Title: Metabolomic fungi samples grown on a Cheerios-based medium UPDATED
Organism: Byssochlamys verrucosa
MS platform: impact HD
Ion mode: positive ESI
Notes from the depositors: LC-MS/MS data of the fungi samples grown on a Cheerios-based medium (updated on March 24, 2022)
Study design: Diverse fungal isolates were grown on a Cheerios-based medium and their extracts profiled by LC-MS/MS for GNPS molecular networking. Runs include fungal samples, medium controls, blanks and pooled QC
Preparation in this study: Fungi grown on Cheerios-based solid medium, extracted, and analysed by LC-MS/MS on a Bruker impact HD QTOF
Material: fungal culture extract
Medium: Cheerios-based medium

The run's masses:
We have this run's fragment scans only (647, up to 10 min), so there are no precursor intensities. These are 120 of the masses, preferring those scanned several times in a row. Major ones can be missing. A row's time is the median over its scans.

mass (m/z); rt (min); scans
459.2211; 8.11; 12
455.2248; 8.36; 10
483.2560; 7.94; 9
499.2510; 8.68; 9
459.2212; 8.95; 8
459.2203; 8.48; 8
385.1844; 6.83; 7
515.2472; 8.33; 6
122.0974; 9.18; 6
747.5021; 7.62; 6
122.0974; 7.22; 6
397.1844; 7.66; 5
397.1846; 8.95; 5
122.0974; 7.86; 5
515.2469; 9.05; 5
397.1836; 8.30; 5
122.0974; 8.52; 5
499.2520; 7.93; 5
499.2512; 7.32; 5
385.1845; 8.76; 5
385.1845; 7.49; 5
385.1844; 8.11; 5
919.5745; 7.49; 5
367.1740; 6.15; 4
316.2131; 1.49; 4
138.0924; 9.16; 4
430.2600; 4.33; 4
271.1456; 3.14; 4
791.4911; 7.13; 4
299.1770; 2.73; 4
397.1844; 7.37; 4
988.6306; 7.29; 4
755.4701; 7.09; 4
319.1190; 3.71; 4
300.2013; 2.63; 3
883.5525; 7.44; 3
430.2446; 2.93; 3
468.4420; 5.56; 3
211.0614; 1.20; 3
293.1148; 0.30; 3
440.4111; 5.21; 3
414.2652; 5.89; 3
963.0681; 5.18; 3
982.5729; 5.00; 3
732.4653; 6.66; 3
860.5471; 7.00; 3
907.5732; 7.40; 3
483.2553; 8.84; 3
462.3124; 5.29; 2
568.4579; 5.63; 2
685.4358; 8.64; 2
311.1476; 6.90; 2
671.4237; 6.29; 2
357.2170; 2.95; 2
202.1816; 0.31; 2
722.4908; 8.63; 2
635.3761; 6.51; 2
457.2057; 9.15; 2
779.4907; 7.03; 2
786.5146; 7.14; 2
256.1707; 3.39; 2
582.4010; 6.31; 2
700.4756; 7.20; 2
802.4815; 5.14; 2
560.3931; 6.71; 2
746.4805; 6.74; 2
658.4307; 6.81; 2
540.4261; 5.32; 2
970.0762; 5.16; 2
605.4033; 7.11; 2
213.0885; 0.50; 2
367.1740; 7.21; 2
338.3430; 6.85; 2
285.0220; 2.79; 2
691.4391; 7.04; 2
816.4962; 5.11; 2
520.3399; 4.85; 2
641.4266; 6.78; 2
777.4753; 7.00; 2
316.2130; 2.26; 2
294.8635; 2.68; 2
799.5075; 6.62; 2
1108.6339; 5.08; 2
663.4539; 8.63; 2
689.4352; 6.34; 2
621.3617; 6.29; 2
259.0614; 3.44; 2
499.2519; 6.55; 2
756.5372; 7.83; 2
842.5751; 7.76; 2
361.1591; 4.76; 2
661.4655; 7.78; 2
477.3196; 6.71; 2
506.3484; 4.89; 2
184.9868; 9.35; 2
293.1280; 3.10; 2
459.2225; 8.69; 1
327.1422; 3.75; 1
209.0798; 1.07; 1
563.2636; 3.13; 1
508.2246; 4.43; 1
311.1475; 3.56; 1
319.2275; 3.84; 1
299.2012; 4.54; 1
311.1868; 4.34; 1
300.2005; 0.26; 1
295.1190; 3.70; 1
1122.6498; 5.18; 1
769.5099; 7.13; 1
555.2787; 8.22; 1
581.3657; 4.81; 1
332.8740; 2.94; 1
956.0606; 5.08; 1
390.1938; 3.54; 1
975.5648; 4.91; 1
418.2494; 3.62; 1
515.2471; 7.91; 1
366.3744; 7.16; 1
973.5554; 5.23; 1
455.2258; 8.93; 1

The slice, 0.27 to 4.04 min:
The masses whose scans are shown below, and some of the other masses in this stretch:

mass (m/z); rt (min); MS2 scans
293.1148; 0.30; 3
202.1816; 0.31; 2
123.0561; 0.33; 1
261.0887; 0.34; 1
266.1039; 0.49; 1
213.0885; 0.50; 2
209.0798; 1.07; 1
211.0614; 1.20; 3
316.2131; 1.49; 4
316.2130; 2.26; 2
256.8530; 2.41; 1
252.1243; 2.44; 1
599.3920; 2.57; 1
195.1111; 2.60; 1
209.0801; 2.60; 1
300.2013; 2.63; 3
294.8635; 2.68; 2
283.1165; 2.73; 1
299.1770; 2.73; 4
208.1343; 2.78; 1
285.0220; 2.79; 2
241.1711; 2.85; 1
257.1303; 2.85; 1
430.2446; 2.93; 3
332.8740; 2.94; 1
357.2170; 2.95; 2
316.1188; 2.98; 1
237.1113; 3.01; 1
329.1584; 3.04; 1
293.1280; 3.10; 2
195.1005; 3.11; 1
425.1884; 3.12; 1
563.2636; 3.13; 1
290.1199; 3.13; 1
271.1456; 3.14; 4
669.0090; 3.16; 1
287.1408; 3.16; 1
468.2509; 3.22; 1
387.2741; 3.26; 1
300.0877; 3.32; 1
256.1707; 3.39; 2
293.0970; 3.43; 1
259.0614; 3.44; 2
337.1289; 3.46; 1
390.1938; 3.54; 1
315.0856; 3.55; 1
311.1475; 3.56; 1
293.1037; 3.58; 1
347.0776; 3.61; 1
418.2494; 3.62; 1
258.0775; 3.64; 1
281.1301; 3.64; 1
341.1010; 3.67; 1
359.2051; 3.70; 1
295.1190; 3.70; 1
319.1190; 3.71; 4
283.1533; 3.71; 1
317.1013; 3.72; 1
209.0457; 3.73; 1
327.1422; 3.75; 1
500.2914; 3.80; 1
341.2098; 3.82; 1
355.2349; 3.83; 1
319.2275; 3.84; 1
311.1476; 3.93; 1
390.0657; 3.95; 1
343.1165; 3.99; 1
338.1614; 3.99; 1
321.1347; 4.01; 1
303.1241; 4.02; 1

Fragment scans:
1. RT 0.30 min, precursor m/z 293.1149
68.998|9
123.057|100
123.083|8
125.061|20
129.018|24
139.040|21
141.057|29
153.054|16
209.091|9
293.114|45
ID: Ion formula probably C14H17N2O5+.
Peak assignments:
  68.998 C3HO2+
  123.057 C6H7N2O+ (loss of C8H10O4)
  123.083 C8H11O+ (loss of C6H6N2O4)
  125.061 C7H9O2+ (loss of C7H8N2O3)
  129.018 C5H5O4+ (loss of C9H12N2O)
  139.040 C7H7O3+ (loss of C7H10N2O2)
  141.057 C7H9O3+ (loss of C7H8N2O2)
  293.114 C14H17N2O5+ precursor

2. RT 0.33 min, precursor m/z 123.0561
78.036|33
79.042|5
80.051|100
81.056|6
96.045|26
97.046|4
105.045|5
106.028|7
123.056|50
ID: Composition C6H7N2O+; not identified further.
Peak assignments:
  78.036 C5H4N+ (loss of CH3NO)
  80.051 C5H6N+ (loss of HNCO)
  96.045 C5H6NO+ (loss of HCN)
  105.045 C6H5N2+ (loss of H2O)
  123.056 C6H7N2O+ precursor

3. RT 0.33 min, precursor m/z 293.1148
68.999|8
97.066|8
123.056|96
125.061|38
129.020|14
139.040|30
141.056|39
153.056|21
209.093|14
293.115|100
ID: Ion formula probably C14H17N2O5+.
Peak assignments:
  68.999 C3HO2+
  97.066 C6H9O+ (loss of C8H8N2O4)
  123.056 C6H7N2O+ (loss of C8H10O4)
  125.061 C7H9O2+ (loss of C7H8N2O3)
  129.020 C5H5O4+ (loss of C9H12N2O)
  139.040 C7H7O3+ (loss of C7H10N2O2)
  141.056 C7H9O3+ (loss of C7H8N2O2)
  153.056 C8H9O3+ (loss of C6H8N2O2)
  293.115 C14H17N2O5+ precursor

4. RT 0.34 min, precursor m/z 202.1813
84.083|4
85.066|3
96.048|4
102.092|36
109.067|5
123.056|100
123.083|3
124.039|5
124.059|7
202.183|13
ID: Ion formula probably C11H24NO2+. Much of the strong signal is not assigned to this ion.

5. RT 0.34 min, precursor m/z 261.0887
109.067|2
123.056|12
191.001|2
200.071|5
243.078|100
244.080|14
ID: Ion formula probably C13H13N2O4+.
Peak assignments:
  123.056 C6H7N2O+ (loss of C7H6O3)
  200.071 C12H10NO2+ (loss of CH3NO2)
  243.078 C13H11N2O3+ (loss of H2O)

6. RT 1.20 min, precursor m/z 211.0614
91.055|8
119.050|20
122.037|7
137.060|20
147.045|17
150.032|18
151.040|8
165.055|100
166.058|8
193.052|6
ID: Likely formula C10H10O5 ([M+H]+, ion C10H11O5+).
Peak assignments:
  91.055 C7H7+ (loss of C3H4O5)
  119.050 C8H7O+ (loss of C2H4O4)
  147.045 C9H7O2+ (loss of CH2O2 + H2O)
  151.040 C8H7O3+ (loss of C2H4O2)
  165.055 C9H9O3+ (loss of CH2O2)
  193.052 C10H9O4+ (loss of H2O)

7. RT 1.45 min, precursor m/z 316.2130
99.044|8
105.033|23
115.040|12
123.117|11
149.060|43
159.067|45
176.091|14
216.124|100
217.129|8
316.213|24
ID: Tentatively COC(=O)CCC(=O)OCCN1C(C)(C)CC(O)CC1(C)C or a related isomer (C16H29NO5, [M+H]+).
Peak assignments:
  99.044 C5H7O2+
  105.033 C7H5O+
  115.040 C5H7O3+
  123.117 C9H15+ (loss of C7H15NO5)
  149.060 C9H9O2+
  159.067 C7H11O4+ (loss of C9H19NO)
  216.124 C10H18NO4+ (loss of C6H12O)
  316.213 C16H30NO5+ precursor
Ranked candidates for C16H29NO5 [M+H]+:
  COC(=O)CCC(=O)OCCN1C(C)(C)CC(O)CC1(C)C 41%
  C=C(CC(=O)OC)OOCCN1C(C)(C)CC(O)CC1(C)C 7%
  COC(=O)CCC(=O)OCCN1C(C)(C)CCC(O)C1(C)C 5%
  none of these 47%

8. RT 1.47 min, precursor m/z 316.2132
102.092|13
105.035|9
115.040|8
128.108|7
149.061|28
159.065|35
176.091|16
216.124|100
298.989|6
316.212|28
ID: Tentatively COC(=O)CCC(=O)OCCN1C(C)(C)CC(O)CC1(C)C (C16H29NO5, [M+H]+).
Peak assignments:
  102.092 C5H12NO+
  105.035 C7H5O+
  115.040 C5H7O3+
  128.108 C7H14NO+ (loss of C9H16O4)
  149.061 C9H9O2+
  159.065 C7H11O4+ (loss of C9H19NO)
  216.124 C10H18NO4+ (loss of C6H12O)
  316.212 C16H30NO5+ precursor
Ranked candidates for C16H29NO5 [M+H]+:
  COC(=O)CCC(=O)OCCN1C(C)(C)CC(O)CC1(C)C 57%
  C=C(CC(=O)OC)OOCCN1C(C)(C)CC(O)CC1(C)C 3%
  none of these 40%

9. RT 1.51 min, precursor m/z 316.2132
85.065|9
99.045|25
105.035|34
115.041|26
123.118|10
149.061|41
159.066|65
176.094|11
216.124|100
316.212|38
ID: Tentatively COC(=O)CCC(=O)OCCN1C(C)(C)CC(O)CC1(C)C or a related isomer (C16H29NO5, [M+H]+).
Peak assignments:
  85.065 C5H9O+
  99.045 C5H7O2+
  105.035 C7H5O+
  123.118 C9H15+ (loss of C7H15NO5)
  149.061 C9H9O2+
  159.066 C7H11O4+ (loss of C9H19NO)
  176.094 C7H14NO4+ (loss of C9H16O)
  216.124 C10H18NO4+ (loss of C6H12O)
  316.212 C16H30NO5+ precursor
Ranked candidates for C16H29NO5 [M+H]+:
  COC(=O)CCC(=O)OCCN1C(C)(C)CC(O)CC1(C)C 41%
  C=C(CC(=O)OC)OOCCN1C(C)(C)CC(O)CC1(C)C 7%
  COC(=O)CCC(=O)OCCN1C(C)(C)CCC(O)C1(C)C 5%
  none of these 47%

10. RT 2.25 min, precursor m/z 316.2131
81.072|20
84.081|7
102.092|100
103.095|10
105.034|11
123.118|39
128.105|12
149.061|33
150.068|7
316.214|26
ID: Likely formula C16H29NO5 ([M+H]+, ion C16H30NO5+).
Peak assignments:
  84.081 C5H10N+
  102.092 C5H12NO+
  105.034 C7H5O+
  123.118 C9H15+ (loss of C7H15NO5)
  149.061 C9H9O2+
  316.214 C16H30NO5+ precursor
Ranked candidates for C16H29NO5 [M+H]+:
  COC(=O)CCC(=O)OCCN1C(C)(C)CC(O)CC1(C)C 21%
  COC(=O)CCC(=O)OC1CC(C)(C)N(CCO)C(C)(C)C1 (in silico) 6%
  none of these 73%

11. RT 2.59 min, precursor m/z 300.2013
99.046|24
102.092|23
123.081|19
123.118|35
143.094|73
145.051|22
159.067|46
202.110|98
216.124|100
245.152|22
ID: Ion formula probably C12H30NO7+. This spectrum alone may not be enough to confirm it.
Peak assignments:
  99.046 C5H7O2+
  123.081 C8H11O+
  123.118 C9H15+
  145.051 C6H9O4+
  159.067 C7H11O4+
  202.110 C9H16NO4+
  216.124 C10H18NO4+

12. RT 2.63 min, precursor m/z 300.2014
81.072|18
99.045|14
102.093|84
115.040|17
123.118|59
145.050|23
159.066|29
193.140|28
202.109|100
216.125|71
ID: Probably not a sample metabolite as such: magnesium adduct ion, MgC12H31NO4Na+.

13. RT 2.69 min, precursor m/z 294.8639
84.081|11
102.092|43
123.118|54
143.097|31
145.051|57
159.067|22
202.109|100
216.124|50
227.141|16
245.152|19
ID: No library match. No confident formula. Low-mass fragments fit 84.081 C5H10N+.

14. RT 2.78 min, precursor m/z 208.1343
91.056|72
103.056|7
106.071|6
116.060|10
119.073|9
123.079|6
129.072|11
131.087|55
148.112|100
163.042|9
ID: Composition C12H18NO2+; not identified further.
Peak assignments:
  91.056 C7H7+ (loss of C5H11NO2)
  103.056 C8H7+ (loss of C4H11NO2)
  129.072 C10H9+
  131.087 C10H11+ (loss of C2H7NO2)
  148.112 C10H14N+ (loss of C2H4O2)

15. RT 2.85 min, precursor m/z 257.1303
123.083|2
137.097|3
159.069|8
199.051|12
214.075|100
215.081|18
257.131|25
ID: Composition C15H17N2O2+; not identified further.
Peak assignments:
  199.051 C11H7N2O2+ (loss of C4H10)
  257.131 C15H17N2O2+ precursor

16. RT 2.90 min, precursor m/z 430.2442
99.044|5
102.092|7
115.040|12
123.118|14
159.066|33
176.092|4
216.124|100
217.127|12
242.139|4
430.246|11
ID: Likely COC(=O)CCC(=O)OCCN1C(C)(C)CC(OC(=O)CCC(=O)OC)CC1(C)C (C21H35NO8, [M+H]+).
Peak assignments:
  99.044 C5H7O2+
  102.092 C5H12NO+
  115.040 C5H7O3+
  123.118 C9H15+
  159.066 C7H11O4+
  216.124 C10H18NO4+
  242.139 C12H20NO4+ (loss of C9H16O4)
  430.246 C21H36NO8+ precursor
Ranked candidates for C21H35NO8 [M+H]+:
  COC(=O)CCC(=O)OCCN1C(C)(C)CC(OC(=O)CCC(=O)OC)CC1(C)C 78%
  none of these 22%

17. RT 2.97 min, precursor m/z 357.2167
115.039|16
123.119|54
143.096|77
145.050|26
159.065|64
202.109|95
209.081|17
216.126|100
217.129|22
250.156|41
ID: Probably not a sample metabolite as such: magnesium adduct ion, MgC17H34N2O2Cl+.

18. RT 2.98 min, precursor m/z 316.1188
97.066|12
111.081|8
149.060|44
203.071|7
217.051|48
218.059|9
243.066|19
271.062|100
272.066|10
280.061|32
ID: Ion formula probably C17H18NO5+.
Peak assignments:
  97.066 C6H9O+
  111.081 C7H11O+
  149.060 C9H9O2+ (loss of C8H9NO3)
  203.071 C12H11O3+ (loss of C5H7NO2)
  217.051 C12H9O4+ (loss of C5H9NO)
  243.066 C14H11O4+ (loss of C3H7NO)
  271.062 C15H11O5+ (loss of C2H7N)

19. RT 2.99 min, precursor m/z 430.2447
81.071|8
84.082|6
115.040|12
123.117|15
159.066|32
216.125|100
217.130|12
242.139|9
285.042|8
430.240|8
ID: Likely COC(=O)CCC(=O)OCCN1C(C)(C)CC(OC(=O)CCC(=O)OC)CC1(C)C (C21H35NO8, [M+H]+).
Peak assignments:
  81.071 C6H9+
  84.082 C5H10N+ tetrahydropyridinium (piperidine type)
  115.040 C5H7O3+
  123.117 C9H15+
  159.066 C7H11O4+
  216.125 C10H18NO4+
  242.139 C12H20NO4+ (loss of C9H16O4)
Ranked candidates for C21H35NO8 [M+H]+:
  COC(=O)CCC(=O)OCCN1C(C)(C)CC(OC(=O)CCC(=O)OC)CC1(C)C 77%
  none of these 23%

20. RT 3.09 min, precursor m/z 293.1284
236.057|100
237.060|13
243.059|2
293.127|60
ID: Likely Quinolactacin A, CCC(C)C1N=C(O)c2c1n(C)c1ccccc1c2=O (C16H18N2O2, [M+Na]+).
Ranked candidates for C16H18N2O2 [M+Na]+:
  Quinolactacin A, CCC(C)C1N=C(O)c2c1n(C)c1ccccc1c2=O 74%
  Quinolactacin E, CC(C)CC1NC(=O)c2c1n(C)c1ccccc1c2=O 4%
  none of these 22%

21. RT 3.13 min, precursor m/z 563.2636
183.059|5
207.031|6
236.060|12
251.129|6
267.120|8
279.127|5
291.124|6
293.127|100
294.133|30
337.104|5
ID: Comes out with scan 20, and the two masses fit one molecule, C16H18N2O2, as [M+Na]+ there and [2M+Na]+ here. That would make the ion C32H36N4NaO4+.
Peak assignments:
  267.120 C21H15+
  279.127 C16H15N4O+

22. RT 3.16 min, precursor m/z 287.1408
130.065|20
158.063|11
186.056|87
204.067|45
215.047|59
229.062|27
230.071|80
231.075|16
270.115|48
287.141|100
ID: Likely formula C16H18N2O3 ([M+H]+, ion C16H19N2O3+).
Peak assignments:
  130.065 C9H8N+ (loss of C7H11NO3)
  186.056 C11H8NO2+ (loss of C5H11NO)
  204.067 C11H10NO3+ (loss of C5H9N)
  215.047 C11H7N2O3+ (loss of C5H12)
  229.062 C12H9N2O3+ (loss of C4H10)
  270.115 C16H16NO3+ (loss of NH3)
  287.141 C16H19N2O3+ precursor
Ranked candidates for C16H18N2O3 [M+H]+:
  Quinolactacin C, CCC(C)C1(O)NC(=O)c2c1n(C)c1ccccc1c2=O 8%
  Quinolactacin D1/D2, CC(C)CC1(O)NC(=O)c2c1n(C)c1ccccc1c2=O 5%
  none of these 87%

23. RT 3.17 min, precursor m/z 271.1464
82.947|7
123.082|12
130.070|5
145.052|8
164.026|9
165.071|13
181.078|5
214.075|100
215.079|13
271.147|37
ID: Elutes with scan 20, and together they fit one molecule, C16H18N2O2, as [M+Na]+ there and [M+H]+ here. Likely Quinolactacin A, CCC(C)C1N=C(O)c2c1n(C)c1ccccc1c2=O (C16H18N2O2, [M+H]+).
Peak assignments:
  123.082 C8H11O+ (loss of C8H8N2O)
  165.071 C13H9+ (loss of C3H10N2O2)
  181.078 C12H9N2+ (loss of C4H10O2)
  271.147 C16H19N2O2+ precursor
Ranked candidates for C16H18N2O2 [M+H]+:
  Quinolactacin A, CCC(C)C1N=C(O)c2c1n(C)c1ccccc1c2=O 71%
  Quinocitrinine B, CCC(C)C1NC(=O)c2cc3ccc(=O)cc-3n(C)c21 4%
  none of these 25%

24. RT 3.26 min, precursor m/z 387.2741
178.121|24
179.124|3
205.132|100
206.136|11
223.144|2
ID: Composition C20H36N4NaO2+; not identified further.
Peak assignments:
  178.121 C9H17NNaO+
  205.132 C10H18N2NaO+ (loss of C10H18N2O)

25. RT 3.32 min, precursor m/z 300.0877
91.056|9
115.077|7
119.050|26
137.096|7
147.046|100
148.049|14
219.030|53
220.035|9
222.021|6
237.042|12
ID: Likely formula C16H13NO5 ([M+H]+, ion C16H14NO5+).
Peak assignments:
  91.056 C7H7+
  119.050 C8H7O+ (loss of C8H7NO4)
  147.046 C9H7O2+ (loss of C7H7NO3)
  219.030 C11H7O5+ (loss of C5H7N)
Ranked candidates for C16H13NO5 [M+H]+:
  Avenanthramide A, O=C(C=Cc1ccc(O)cc1)Nc1ccc(O)cc1C(=O)O 26%
  O=C(C=Cc1ccc(O)cc1)Nc1cc(O)ccc1C(=O)O 8%
  none of these 66%

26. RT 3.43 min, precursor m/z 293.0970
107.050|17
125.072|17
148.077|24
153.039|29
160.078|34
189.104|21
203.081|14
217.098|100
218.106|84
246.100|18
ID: Likely formula C14H16N2O3S ([M+H]+, ion C14H17N2O3S+).
Peak assignments:
  107.050 C7H7O+ (loss of C7H10N2O2S)
  125.072 C6H9N2O+ (loss of C8H8O2S)
  148.077 C9H10NO+ (loss of C5H7NO2S)
  153.039 C8H9OS+ (loss of C6H8N2O2)
  160.078 C10H10NO+ (loss of C4H7NO2S)
  189.104 C11H13N2O+ (loss of C3H4O2S)
  217.098 C12H13N2O2+ (loss of C2H4OS)
Ranked candidates for C14H16N2O3S [M+H]+:
  CSC1C(=O)N(C)C(=Cc2ccc(O)cc2)C(=O)N1C (in silico) 19%
  none of these 81%

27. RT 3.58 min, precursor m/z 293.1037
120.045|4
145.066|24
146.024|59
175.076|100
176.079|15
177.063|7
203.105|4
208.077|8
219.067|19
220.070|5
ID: Likely formula C15H16O6 ([M+H]+, ion C15H17O6+). This scan alone may not settle the call.
Peak assignments:
  145.066 C10H9O+ (loss of C5H8O5)
  175.076 C11H11O2+ (loss of C4H6O4)
  219.067 C12H11O4+ (loss of C3H6O2)
Ranked candidates for C15H16O6 [M+H]+:
  Altenuene, COc1cc(O)c2c(c1)C1=CC(O)C(O)CC1(C)OC2=O 10%
  none of these 90%

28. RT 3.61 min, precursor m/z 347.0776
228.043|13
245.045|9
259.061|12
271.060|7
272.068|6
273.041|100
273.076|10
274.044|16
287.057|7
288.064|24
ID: Likely formula C17H14O8 ([M+H]+, ion C17H15O8+).
Peak assignments:
  245.045 C13H9O5+ (loss of C4H6O3)
  259.061 C14H11O5+ (loss of C3H4O3)
  271.060 C15H11O5+ (loss of C2H4O3)
  273.041 C14H9O6+ (loss of C3H6O2)
  273.076 C15H13O5+ (loss of C2H2O3)
  287.057 C15H11O6+ (loss of C2H4O2)
Ranked candidates for C17H14O8 [M+H]+:
  COC(=O)C1=CC(=O)C=C(OC)C12OC(=O)c1c(O)cc(C)cc1O2 14%
  none of these 86%

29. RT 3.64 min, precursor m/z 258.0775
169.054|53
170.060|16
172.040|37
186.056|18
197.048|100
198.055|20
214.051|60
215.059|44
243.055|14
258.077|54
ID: Likely formula C14H11NO4 ([M+H]+, ion C14H12NO4+).
Peak assignments:
  170.060 C11H8NO+ (loss of C3H4O3)
  172.040 C10H6NO2+ (loss of C4H6O2)
  186.056 C11H8NO2+ (loss of C3H4O2)
  198.055 C12H8NO2+ (loss of C2H4O2)
  214.051 C12H8NO3+ (loss of C2H4O)
  258.077 C14H12NO4+ precursor

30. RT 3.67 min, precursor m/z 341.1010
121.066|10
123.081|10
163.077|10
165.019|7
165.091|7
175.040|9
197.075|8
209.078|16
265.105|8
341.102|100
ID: Ion formula probably C17H18NaO6+.

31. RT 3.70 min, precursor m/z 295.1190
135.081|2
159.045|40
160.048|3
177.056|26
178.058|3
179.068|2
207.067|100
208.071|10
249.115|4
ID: Likely formula C15H18O6 ([M+H]+, ion C15H19O6+). Likely class: Isocoumarans.
Peak assignments:
  159.045 C10H7O2+ (loss of C5H12O4)
  177.056 C10H9O3+ (loss of C5H10O3)
  207.067 C11H11O4+ (loss of C4H8O2)
  249.115 C14H17O4+ (loss of CH2O2)
Ranked candidates for C15H18O6 [M+H]+:
  COc1c(C)c2c(c(O)c1CCC(C)C(=O)O)C(=O)OC2 50%
  none of these 50%

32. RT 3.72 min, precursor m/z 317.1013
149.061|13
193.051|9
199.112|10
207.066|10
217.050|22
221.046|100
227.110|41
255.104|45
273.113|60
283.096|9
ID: Comes out with scan 31, and together they fit one molecule, C15H18O6, as [M+H]+ there and [M+Na]+ here. Going by this scan only: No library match. Ranked ion formulas (unconfirmed): C17H17O6+, score 0.23. Neutral losses: CO2 to 273.113.

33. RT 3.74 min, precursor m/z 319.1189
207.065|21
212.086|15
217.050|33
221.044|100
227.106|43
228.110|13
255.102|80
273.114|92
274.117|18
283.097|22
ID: Likely formula C17H18O6 ([M+H]+, ion C17H19O6+).
Peak assignments:
  207.065 C11H11O4+ (loss of C6H8O2)
  217.050 C12H9O4+ (loss of C5H10O2)
  221.044 C11H9O5+ (loss of C6H10O)
  255.102 C16H15O3+ (loss of CH2O2 + H2O)
  273.114 C16H17O4+ (loss of CH2O2)
  283.097 C17H15O4+ (loss of 2 H2O)

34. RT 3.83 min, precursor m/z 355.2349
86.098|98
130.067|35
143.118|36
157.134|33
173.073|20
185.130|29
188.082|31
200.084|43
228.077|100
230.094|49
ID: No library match. No confident formula. Low-mass fragments fit 130.067 C9H8N+, 86.098 C5H12N+. Commonly read as 130.067 (indole methylene), 86.098 (leucine or isoleucine immonium), though other structures fit.

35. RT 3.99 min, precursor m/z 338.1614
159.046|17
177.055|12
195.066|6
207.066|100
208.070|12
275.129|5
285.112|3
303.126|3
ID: [M+NH4]+ of mycophenolic acid (C17H20O6); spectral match. COc1c(C)c2c(c(O)c1CC=C(C)CCC(=O)O)C(=O)OC2.
Peak assignments:
  159.046 C10H7O2+ (loss of C7H17NO4)
  177.055 C10H9O3+ (loss of C7H15NO3)
  195.066 C10H11O4+ (loss of C7H13NO2)
  207.066 C11H11O4+ (loss of C6H13NO2)
  275.129 C16H19O4+ (loss of CH5NO2)
  285.112 C17H17O4+ (loss of 2 H2O + NH3)

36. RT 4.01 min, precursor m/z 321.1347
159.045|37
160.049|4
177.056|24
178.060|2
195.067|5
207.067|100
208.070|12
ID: Appears at about the same time as scan 35, and together they fit one molecule, C17H20O6, as [M+NH4]+ there and [M+H]+ here. mycophenolic acid, C17H20O6, [M+H]+, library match (level 2). SMILES C(CC(C)=CCc1c(O)c2c(c(C)c1OC)COC2=O)C(=O)O.
Peak assignments:
  159.045 C10H7O2+ (loss of C7H14O4)
  177.056 C10H9O3+ (loss of C7H12O3)
  195.067 C10H11O4+ (loss of C7H10O2)
  207.067 C11H11O4+ (loss of C6H10O2)

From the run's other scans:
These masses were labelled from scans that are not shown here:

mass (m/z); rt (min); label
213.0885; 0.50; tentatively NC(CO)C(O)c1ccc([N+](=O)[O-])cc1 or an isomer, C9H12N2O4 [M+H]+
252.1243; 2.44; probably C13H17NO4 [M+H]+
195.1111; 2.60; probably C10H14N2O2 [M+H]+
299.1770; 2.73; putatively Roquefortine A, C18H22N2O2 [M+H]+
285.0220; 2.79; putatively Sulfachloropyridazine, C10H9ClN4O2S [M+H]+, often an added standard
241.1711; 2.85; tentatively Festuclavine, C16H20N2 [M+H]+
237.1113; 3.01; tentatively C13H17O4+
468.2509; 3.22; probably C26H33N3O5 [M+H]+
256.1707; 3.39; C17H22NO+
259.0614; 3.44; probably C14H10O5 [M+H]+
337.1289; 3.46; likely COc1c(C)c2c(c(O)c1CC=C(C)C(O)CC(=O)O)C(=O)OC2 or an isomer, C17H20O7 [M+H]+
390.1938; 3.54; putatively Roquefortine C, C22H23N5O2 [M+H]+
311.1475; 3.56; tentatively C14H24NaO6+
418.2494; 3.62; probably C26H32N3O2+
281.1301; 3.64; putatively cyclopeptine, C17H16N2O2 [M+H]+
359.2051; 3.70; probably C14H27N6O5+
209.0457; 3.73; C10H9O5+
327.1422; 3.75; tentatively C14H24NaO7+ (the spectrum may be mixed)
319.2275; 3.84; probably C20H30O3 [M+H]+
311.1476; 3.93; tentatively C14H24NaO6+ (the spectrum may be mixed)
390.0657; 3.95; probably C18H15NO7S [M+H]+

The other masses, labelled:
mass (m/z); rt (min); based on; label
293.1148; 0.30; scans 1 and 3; tentatively C14H17N2O5+
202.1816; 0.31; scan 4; tentatively C11H24NO2+ (the spectrum may be mixed)
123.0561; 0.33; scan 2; C6H7N2O+
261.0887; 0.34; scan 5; tentatively C13H13N2O4+
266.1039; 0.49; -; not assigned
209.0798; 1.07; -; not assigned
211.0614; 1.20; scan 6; probably C10H10O5 [M+H]+
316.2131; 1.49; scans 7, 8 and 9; tentatively COC(=O)CCC(=O)OCCN1C(C)(C)CC(O)CC1(C)C or an isomer, C16H29NO5 [M+H]+, usually a lab contaminant
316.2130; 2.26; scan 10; probably C16H29NO5 [M+H]+
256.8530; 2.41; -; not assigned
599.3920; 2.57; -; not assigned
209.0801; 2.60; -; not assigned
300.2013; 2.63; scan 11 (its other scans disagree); tentatively C12H30NO7+
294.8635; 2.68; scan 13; not assigned
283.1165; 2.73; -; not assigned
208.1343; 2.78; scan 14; C12H18NO2+
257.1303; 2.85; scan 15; C15H17N2O2+
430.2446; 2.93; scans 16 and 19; likely COC(=O)CCC(=O)OCCN1C(C)(C)CC(OC(=O)CCC(=O)OC)CC1(C)C, C21H35NO8 [M+H]+, usually a lab contaminant
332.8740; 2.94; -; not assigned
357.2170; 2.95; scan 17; probably a magnesium adduct ion
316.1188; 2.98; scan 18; tentatively C17H18NO5+
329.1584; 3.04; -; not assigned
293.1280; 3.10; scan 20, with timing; probably [M+Na]+ of the molecule that gives 271.1456 (likely Quinolactacin A)
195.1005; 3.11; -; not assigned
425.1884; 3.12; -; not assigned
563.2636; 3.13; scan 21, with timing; probably [2M+Na]+ of the molecule that gives 271.1456 (likely Quinolactacin A)
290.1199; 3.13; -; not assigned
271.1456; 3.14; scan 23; likely Quinolactacin A, C16H18N2O2 [M+H]+
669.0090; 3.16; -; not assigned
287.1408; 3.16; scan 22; probably C16H18N2O3 [M+H]+
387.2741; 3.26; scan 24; C20H36N4NaO2+
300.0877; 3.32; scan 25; probably C16H13NO5 [M+H]+
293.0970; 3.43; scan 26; probably C14H16N2O3S [M+H]+
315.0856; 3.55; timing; probably [M+Na]+ of the molecule that gives 293.1037 (C15H16O6)
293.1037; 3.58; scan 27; probably C15H16O6 [M+H]+
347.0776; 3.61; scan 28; probably C17H14O8 [M+H]+
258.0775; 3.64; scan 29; probably C14H11NO4 [M+H]+
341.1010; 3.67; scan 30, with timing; probably [M+Na]+ of the molecule that gives 319.1190 (C17H18O6)
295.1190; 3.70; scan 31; probably C15H18O6 [M+H]+
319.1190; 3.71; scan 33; probably C17H18O6 [M+H]+
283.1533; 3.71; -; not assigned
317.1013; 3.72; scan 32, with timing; probably [M+Na]+ of the molecule that gives 295.1190 (C15H18O6)
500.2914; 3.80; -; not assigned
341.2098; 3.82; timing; probably [M+Na]+ of the molecule that gives 319.2275 (C20H30O3)
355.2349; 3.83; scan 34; not assigned
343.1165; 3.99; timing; probably [M+Na]+ of the molecule that gives 321.1347 (putatively mycophenolic acid)
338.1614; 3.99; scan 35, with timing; probably [M+NH4]+ of the molecule that gives 321.1347 (putatively mycophenolic acid)
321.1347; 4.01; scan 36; putatively mycophenolic acid, C17H20O6 [M+H]+
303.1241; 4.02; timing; probably [M+H-H2O]+ of the molecule that gives 321.1347 (putatively mycophenolic acid)

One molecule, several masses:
- At 3.14 min, 3 masses probably come from one molecule, likely Quinolactacin A (C16H18N2O2): 271.1456 [M+H]+, 293.1280 [M+Na]+ and 563.2636 [2M+Na]+.
- At 3.58 min, 2 masses probably come from one molecule, C15H16O6: 293.1037 [M+H]+ and 315.0856 [M+Na]+.
- At 3.70 min, 2 masses probably come from one molecule, C15H18O6: 295.1190 [M+H]+ and 317.1013 [M+Na]+.
- At 3.71 min, 2 masses probably come from one molecule, C17H18O6: 319.1190 [M+H]+ and 341.1010 [M+Na]+.
- At 3.84 min, 2 masses probably come from one molecule, C20H30O3: 319.2275 [M+H]+ and 341.2098 [M+Na]+.
- At 4.01 min, 4 masses probably come from one molecule, putatively mycophenolic acid (C17H20O6): 321.1347 [M+H]+, 343.1165 [M+Na]+, 338.1614 [M+NH4]+ and 303.1241 [M+H-H2O]+.